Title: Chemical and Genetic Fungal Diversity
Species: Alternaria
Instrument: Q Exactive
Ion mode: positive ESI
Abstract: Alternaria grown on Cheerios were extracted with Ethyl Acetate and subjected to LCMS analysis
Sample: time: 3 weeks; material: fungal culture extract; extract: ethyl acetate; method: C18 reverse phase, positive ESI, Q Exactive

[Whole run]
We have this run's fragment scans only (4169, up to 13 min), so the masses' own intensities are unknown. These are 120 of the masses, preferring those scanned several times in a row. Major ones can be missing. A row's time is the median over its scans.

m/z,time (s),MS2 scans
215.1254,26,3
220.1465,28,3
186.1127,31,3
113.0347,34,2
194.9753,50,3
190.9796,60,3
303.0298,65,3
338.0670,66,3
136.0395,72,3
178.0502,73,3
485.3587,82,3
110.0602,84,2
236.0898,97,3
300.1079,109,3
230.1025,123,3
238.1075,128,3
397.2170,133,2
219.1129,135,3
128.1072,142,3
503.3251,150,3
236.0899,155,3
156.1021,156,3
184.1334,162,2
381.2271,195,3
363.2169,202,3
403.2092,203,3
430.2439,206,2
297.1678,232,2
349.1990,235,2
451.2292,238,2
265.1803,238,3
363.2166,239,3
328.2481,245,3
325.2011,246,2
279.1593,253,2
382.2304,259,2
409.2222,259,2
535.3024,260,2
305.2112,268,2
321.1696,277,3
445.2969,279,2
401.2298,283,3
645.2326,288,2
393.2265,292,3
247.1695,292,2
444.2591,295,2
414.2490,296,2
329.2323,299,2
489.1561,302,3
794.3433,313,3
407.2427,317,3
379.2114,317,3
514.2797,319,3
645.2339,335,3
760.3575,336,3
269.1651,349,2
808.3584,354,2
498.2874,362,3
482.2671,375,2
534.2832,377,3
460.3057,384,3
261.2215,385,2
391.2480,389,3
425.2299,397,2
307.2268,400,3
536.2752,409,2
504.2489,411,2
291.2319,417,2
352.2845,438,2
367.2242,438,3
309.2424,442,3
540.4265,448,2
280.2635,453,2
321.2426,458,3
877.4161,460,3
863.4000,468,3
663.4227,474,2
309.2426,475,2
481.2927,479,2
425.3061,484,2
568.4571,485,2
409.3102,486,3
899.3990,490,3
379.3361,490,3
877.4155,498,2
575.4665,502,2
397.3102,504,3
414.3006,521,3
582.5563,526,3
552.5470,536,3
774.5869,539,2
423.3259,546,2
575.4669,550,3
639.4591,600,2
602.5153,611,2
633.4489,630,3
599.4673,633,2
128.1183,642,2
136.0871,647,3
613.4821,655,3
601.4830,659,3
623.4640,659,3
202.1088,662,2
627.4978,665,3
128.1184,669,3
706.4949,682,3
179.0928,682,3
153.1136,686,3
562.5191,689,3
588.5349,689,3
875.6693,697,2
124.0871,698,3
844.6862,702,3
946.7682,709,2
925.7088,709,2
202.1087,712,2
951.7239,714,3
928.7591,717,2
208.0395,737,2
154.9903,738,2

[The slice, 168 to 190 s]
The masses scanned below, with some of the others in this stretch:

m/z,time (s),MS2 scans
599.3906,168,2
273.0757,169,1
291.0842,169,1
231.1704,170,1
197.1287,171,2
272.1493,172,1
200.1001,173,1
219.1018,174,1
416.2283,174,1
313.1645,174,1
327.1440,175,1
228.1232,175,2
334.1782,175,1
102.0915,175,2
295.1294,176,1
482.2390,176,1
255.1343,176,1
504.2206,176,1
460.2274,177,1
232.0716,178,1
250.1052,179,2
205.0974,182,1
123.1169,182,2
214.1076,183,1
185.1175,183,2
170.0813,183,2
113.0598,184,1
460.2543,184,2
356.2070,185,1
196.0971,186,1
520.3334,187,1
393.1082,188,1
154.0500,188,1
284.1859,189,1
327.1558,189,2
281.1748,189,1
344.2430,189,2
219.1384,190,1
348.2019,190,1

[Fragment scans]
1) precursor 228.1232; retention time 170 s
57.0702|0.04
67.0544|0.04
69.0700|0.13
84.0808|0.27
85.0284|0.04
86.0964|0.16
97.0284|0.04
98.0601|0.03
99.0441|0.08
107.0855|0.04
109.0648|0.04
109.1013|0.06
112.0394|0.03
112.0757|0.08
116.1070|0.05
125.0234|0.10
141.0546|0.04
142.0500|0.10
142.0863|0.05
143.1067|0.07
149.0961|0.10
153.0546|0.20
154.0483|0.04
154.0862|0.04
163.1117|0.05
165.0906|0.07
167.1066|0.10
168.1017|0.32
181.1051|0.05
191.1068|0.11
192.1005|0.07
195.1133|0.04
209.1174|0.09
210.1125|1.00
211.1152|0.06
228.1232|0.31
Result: Likely formula C11H17NO4 ([M+H]+, ion C11H18NO4+). Estimated probability 0.79.
Peak formulas, by exact mass: 69.0700 C5H9+; 84.0808 C5H10N+; 86.0964 C5H12N+; 97.0284 C5H5O2+; 99.0441 C5H7O2+; 109.0648 C7H9O+; 109.1013 C8H13+; 112.0757 C6H10NO+; 116.1070 C6H14NO+; 125.0234 C6H5O3+; 142.0500 C6H8NO3+ (loss of C5H10O); 142.0863 C7H12NO2+ (loss of C4H6O2); 143.1067 C8H15O2+ (loss of C3H3NO2); 149.0961 C10H13O+ (loss of CH5NO3); 153.0546 C8H9O3+ (loss of C3H9NO); 154.0862 C8H12NO2+ (loss of C3H6O2); 165.0906 C10H13O2+ (loss of CH5NO2); 167.1066 C10H15O2+ (loss of CH3NO2); 168.1017 C9H14NO2+ (loss of C2H4O2); 210.1125 C11H16NO3+ (loss of H2O); 228.1232 C11H18NO4+ (precursor)

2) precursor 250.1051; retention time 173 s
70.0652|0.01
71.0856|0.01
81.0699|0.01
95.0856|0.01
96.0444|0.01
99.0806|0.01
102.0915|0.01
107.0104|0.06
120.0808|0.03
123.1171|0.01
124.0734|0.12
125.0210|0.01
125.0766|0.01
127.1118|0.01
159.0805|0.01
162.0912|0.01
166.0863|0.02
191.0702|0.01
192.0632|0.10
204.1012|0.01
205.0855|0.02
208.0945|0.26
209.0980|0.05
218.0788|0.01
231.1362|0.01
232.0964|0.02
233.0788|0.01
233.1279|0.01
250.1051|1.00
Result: Appears at about the same time as scan 1, and together they fit one molecule, C11H17NO4, as [M+H]+ there and [M+Na]+ here. That would make the ion C11H17NNaO4+.
Peak formulas, by exact mass: 70.0652 C4H8N+; 107.0104 C4H4NaO2+; 120.0808 C8H10N+; 124.0734 C5H11NNaO+; 125.0210 C4H6NaO3+; 162.0912 C10H12NO+; 166.0863 C9H12NO2+ (loss of C2H5NaO2); 192.0632 C8H11NNaO3+ (loss of C3H6O); 208.0945 C9H15NNaO3+ (loss of C2H2O); 218.0788 C10H13NNaO3+ (loss of CH4O); 250.1051 C11H17NNaO4+ (precursor)

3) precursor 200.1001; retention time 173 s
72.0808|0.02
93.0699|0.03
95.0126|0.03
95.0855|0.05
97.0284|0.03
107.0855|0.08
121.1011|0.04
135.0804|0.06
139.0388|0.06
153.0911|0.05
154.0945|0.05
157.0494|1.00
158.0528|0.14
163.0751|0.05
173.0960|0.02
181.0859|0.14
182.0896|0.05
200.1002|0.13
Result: Likely formula C10H14O4 ([M+H]+, ion C10H15O4+). What was isolated is the M+1 isotope of that ion. Estimated probability 0.92.

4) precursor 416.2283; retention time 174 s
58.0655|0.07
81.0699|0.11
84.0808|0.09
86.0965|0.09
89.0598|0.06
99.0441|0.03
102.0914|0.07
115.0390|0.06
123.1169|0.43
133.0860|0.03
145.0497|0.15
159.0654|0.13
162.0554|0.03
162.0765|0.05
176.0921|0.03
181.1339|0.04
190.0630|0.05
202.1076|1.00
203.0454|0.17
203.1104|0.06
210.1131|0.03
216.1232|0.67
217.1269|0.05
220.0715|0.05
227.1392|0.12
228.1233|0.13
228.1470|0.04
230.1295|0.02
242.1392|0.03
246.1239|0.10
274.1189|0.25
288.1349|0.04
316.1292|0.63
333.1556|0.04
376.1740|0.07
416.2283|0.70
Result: Likely formula C20H33NO8 ([M+H]+, ion C20H34NO8+). A better scan would help confirm this. Estimated probability 0.85.
Peak formulas, by exact mass: 58.0655 C3H8N+; 81.0699 C6H9+; 84.0808 C5H10N+; 86.0965 C5H12N+; 89.0598 C4H9O2+; 102.0914 C5H12NO+; 115.0390 C5H7O3+; 123.1169 C9H15+; 145.0497 C6H9O4+; 159.0654 C7H11O4+; 162.0765 C6H12NO4+; 202.1076 C9H16NO4+; 216.1232 C10H18NO4+; 228.1233 C11H18NO4+; 416.2283 C20H34NO8+ (precursor)

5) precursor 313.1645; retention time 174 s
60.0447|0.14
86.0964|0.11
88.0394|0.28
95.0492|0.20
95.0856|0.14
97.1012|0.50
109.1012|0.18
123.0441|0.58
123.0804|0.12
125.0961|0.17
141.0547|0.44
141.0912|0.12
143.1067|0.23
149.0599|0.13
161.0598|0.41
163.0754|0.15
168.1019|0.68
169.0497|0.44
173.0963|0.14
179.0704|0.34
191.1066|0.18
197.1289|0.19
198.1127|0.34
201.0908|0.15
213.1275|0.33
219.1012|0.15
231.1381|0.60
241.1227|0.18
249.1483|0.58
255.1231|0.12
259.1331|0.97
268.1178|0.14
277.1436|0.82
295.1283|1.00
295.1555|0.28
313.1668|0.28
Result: Mass differences fit 2 H2O to 277.1436, 3 H2O to 259.1331, CH2O2 + H2O to 249.1483. Fragments with one fitting formula: 169.0497 C8H9O4+, 143.1067 C8H15O2+, 141.0912 C8H13O2+, 141.0547 C7H9O3+, 125.0961 C8H13O+, 123.0804 C8H11O+, 123.0441 C7H7O2+, 109.1012 C8H13+, 97.1012 C7H13+, 95.0856 C7H11+, 95.0492 C6H7O+, 88.0394 C3H6NO2+, 86.0964 C5H12N+, 60.0447 C2H6NO+.

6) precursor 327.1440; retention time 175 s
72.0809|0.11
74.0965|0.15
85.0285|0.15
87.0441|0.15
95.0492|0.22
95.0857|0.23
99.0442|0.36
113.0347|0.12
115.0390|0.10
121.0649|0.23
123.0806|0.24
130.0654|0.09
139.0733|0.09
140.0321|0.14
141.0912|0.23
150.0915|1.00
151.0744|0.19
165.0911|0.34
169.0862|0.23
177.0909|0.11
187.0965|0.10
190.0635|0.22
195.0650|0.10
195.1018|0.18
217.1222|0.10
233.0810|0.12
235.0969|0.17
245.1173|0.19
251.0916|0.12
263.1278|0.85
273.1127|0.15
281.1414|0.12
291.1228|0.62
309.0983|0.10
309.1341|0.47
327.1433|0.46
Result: Likely formula C16H22O7 ([M+H]+, ion C16H23O7+). A better scan would help confirm this. Estimated probability 0.90.
Peak formulas, by exact mass: 85.0285 C4H5O2+; 87.0441 C4H7O2+; 95.0492 C6H7O+; 95.0857 C7H11+; 99.0442 C5H7O2+; 115.0390 C5H7O3+; 121.0649 C8H9O+; 123.0806 C8H11O+; 141.0912 C8H13O2+; 165.0911 C10H13O2+; 169.0862 C9H13O3+; 177.0909 C11H13O2+; 187.0965 C9H15O4+; 190.0635 C11H10O3+•; 195.0650 C10H11O4+; 195.1018 C11H15O3+; 217.1222 C14H17O2+; 233.0810 C13H13O4+; 235.0969 C13H15O4+ (loss of C3H8O3); 245.1173 C15H17O3+; 251.0916 C13H15O5+ (loss of C3H8O2); 263.1278 C15H19O4+ (loss of CH2O2 + H2O); 273.1127 C16H17O4+ (loss of 3 H2O); 291.1228 C16H19O5+ (loss of 2 H2O); 309.1341 C16H21O6+ (loss of H2O); 327.1433 C16H23O7+ (precursor)

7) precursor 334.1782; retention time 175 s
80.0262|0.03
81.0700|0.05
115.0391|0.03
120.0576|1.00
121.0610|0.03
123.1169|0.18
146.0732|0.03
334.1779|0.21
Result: Likely formula C16H28ClNO4 ([M+H]+, ion C16H29ClNO4+). Estimated probability 0.77.
Chance of each structure for C16H28ClNO4 [M+H]+: CC1(C)CC(OC(=O)CCCC(=O)O)CC(C)(C)N1CCCl (in silico): 0.14; other: 0.86
Peak formulas, by exact mass: 81.0700 C6H9+; 120.0576 C5H11ClN+; 123.1169 C9H15+; 334.1779 C16H29ClNO4+ (precursor)

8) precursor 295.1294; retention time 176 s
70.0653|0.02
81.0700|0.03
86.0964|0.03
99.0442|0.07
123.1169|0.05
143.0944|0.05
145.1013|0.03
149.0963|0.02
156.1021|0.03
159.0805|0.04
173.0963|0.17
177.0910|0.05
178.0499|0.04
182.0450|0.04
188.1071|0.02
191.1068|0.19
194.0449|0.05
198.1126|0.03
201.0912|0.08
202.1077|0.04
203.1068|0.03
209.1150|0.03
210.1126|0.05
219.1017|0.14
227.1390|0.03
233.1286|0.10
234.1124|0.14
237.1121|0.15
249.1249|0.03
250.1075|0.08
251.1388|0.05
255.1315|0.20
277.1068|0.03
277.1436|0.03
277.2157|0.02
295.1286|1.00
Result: The ion is C14H19N2O5+. This ion alone may not settle the call. Estimated probability 0.90.
Peak formulas, by exact mass: 70.0653 C4H8N+; 81.0700 C6H9+; 86.0964 C5H12N+; 99.0442 C5H7O2+; 123.1169 C9H15+; 145.1013 C11H13+; 149.0963 C10H13O+; 156.1021 C8H14NO2+; 159.0805 C11H11O+; 173.0963 C12H13O+; 177.0910 C11H13O2+; 178.0499 C9H8NO3+; 182.0450 C8H8NO4+; 188.1071 C12H14NO+; 191.1068 C12H15O2+; 194.0449 C9H8NO4+; 198.1126 C10H16NO3+ (loss of C4H3NO2); 201.0912 C13H13O2+ (loss of CH6N2O3); 202.1077 C9H16NO4+ (loss of C5H3NO); 203.1068 C13H15O2+ (loss of CH4N2O3); 210.1126 C11H16NO3+ (loss of C3H3NO2); 219.1017 C13H15O3+ (loss of CH4N2O2); 233.1286 C13H17N2O2+ (loss of CH2O3); 234.1124 C13H16NO3+ (loss of CH3NO2); 237.1121 C13H17O4+ (loss of CH2N2O); 250.1075 C13H16NO4+ (loss of CH3NO); 251.1388 C13H19N2O3+ (loss of CO2); 295.1286 C14H19N2O5+ (precursor)

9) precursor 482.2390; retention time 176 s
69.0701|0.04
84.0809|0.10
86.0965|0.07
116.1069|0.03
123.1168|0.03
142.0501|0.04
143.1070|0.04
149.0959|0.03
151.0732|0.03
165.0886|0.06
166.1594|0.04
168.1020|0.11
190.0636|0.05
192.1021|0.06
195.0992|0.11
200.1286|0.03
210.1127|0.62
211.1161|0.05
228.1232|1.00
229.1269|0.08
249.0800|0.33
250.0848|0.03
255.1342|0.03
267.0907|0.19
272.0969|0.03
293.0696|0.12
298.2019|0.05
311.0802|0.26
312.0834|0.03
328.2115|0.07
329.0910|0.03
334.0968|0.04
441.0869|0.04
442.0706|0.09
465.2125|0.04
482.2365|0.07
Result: Fragments with one fitting formula: 86.0965 C5H12N+, 84.0809 C5H10N+.

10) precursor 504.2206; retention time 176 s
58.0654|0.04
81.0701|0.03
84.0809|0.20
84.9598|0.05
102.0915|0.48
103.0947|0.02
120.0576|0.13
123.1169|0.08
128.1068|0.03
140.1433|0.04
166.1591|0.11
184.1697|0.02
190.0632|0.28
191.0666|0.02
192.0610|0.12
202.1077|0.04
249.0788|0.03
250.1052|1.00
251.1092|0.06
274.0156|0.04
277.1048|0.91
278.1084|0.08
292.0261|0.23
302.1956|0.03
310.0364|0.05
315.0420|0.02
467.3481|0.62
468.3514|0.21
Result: Fragments with one fitting formula: 166.1591 C11H20N+, 123.1169 C9H15+, 102.0915 C5H12NO+, 84.0809 C5H10N+. Often a marker: 84.0809 (lysine or pipecolate immonium); isomers are possible.

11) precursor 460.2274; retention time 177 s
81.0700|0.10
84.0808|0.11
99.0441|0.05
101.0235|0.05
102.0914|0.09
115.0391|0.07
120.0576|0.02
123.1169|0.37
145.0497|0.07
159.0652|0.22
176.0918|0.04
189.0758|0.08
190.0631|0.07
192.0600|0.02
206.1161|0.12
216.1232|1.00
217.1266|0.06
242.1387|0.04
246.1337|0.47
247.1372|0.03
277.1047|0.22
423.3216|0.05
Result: Fragments with one fitting formula: 159.0652 C7H11O4+, 145.0497 C6H9O4+, 123.1169 C9H15+, 115.0391 C5H7O3+, 102.0914 C5H12NO+, 84.0808 C5H10N+, 81.0700 C6H9+.

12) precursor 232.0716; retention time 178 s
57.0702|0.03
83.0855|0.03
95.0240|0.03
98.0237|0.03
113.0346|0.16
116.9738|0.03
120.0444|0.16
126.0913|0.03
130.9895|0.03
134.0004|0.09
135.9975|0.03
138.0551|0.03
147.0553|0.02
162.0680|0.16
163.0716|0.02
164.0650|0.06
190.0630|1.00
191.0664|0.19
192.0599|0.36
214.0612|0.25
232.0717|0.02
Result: Likely formula C11H9N3O3 ([M+H]+, ion C11H10N3O3+).

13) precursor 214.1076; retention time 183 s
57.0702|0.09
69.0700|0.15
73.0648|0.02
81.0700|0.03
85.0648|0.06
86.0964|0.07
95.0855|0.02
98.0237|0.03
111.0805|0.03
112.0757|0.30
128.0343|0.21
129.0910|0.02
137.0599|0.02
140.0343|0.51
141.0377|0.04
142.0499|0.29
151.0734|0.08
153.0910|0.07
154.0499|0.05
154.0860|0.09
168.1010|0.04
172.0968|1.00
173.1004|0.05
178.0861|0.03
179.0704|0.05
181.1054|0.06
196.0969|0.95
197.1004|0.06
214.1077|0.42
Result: Likely formula C10H15NO4 ([M+H]+, ion C10H16NO4+). Estimated probability 0.94.
Peak formulas, by exact mass: 57.0702 C4H9+; 69.0700 C5H9+; 85.0648 C5H9O+; 86.0964 C5H12N+; 112.0757 C6H10NO+; 128.0343 C5H6NO3+ (loss of C5H10O); 140.0343 C6H6NO3+ (loss of C4H10O); 142.0499 C6H8NO3+ (loss of C4H8O); 153.0910 C9H13O2+ (loss of CH3NO2); 154.0499 C7H8NO3+ (loss of C3H8O); 154.0860 C8H12NO2+ (loss of C2H4O2); 168.1010 C9H14NO2+ (loss of CH2O2); 172.0968 C8H14NO3+ (loss of C2H2O); 179.0704 C10H11O3+ (loss of H2O + NH3); 196.0969 C10H14NO3+ (loss of H2O); 214.1077 C10H16NO4+ (precursor)

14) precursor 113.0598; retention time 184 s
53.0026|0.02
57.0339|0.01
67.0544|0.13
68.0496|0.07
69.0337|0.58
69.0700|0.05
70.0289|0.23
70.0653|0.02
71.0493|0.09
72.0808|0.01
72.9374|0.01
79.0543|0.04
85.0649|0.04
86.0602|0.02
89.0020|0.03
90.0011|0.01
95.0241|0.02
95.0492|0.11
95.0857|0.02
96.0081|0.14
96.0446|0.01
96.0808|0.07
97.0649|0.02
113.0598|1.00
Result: The ion is C6H9O2+. May be an in-source fragment. Estimated probability 1.00.
Peak formulas, by exact mass: 67.0544 C5H7+ (loss of CH2O2); 69.0337 C4H5O+ (loss of C2H4O); 69.0700 C5H9+ (loss of CO2); 71.0493 C4H7O+ (loss of C2H2O); 85.0649 C5H9O+ (loss of CO); 95.0492 C6H7O+ (loss of H2O); 113.0598 C6H9O2+ (precursor)

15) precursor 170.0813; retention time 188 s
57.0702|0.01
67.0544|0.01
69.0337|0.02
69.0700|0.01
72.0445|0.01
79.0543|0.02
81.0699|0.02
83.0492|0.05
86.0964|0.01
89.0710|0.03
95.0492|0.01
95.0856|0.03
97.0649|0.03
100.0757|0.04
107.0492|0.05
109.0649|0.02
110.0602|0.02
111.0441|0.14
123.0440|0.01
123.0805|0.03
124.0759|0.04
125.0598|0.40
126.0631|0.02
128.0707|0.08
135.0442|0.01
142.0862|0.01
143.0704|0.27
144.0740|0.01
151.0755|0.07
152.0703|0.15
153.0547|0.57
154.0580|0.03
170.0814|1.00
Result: The ion is C8H12NO3+. Estimated probability 0.97.
Peak formulas, by exact mass: 83.0492 C5H7O+ (loss of C3H5NO2); 95.0856 C7H11+ (loss of CHNO3); 97.0649 C6H9O+ (loss of C2H3NO2); 100.0757 C5H10NO+ (loss of C3H2O2); 107.0492 C7H7O+ (loss of CH5NO2); 111.0441 C6H7O2+ (loss of C2H5NO); 124.0759 C7H10NO+ (loss of CH2O2); 125.0598 C7H9O2+ (loss of CH3NO); 128.0707 C6H10NO2+ (loss of C2H2O); 143.0704 C7H11O3+ (loss of HCN); 152.0703 C8H10NO2+ (loss of H2O); 153.0547 C8H9O3+ (loss of NH3); 170.0814 C8H12NO3+ (precursor)

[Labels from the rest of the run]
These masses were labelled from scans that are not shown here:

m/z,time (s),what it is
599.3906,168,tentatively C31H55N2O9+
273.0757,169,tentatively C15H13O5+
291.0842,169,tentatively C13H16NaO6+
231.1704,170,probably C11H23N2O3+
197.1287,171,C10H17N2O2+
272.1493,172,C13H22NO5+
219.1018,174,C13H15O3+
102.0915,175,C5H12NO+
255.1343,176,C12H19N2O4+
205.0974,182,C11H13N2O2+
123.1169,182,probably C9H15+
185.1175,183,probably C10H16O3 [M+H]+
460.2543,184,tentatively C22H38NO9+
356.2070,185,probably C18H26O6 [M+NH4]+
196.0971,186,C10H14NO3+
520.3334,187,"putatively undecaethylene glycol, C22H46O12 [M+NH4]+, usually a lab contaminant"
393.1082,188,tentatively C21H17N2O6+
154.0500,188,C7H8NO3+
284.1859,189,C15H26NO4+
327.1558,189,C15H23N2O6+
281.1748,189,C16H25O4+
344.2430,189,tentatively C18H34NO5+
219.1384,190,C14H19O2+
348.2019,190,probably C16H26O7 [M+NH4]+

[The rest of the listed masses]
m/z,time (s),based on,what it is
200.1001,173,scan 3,perhaps an isotope peak of C10H15O4+
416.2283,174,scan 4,probably C20H33NO8 [M+H]+
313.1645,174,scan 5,unknown
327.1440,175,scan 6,probably C16H22O7 [M+H]+
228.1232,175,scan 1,probably C11H17NO4 [M+H]+
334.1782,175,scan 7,probably C16H28ClNO4 [M+H]+
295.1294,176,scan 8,probably C14H19N2O5+
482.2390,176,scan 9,unknown
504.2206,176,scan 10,unknown
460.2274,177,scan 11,unknown
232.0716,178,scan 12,probably C11H9N3O3 [M+H]+
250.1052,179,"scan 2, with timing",probably [M+Na]+ of the molecule that gives 228.1232 (C11H17NO4)
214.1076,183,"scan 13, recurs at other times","probably C10H15NO4 [M+H]+ (perhaps background, or a peak's tail)"
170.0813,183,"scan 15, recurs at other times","C8H12NO3+ (perhaps background, or a peak's tail)"
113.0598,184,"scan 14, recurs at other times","C6H9O2+ (perhaps background, or a peak's tail)"

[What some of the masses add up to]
- At 175 s, 2 masses probably come from one molecule, C11H17NO4: 228.1232 [M+H]+ and 250.1052 [M+Na]+.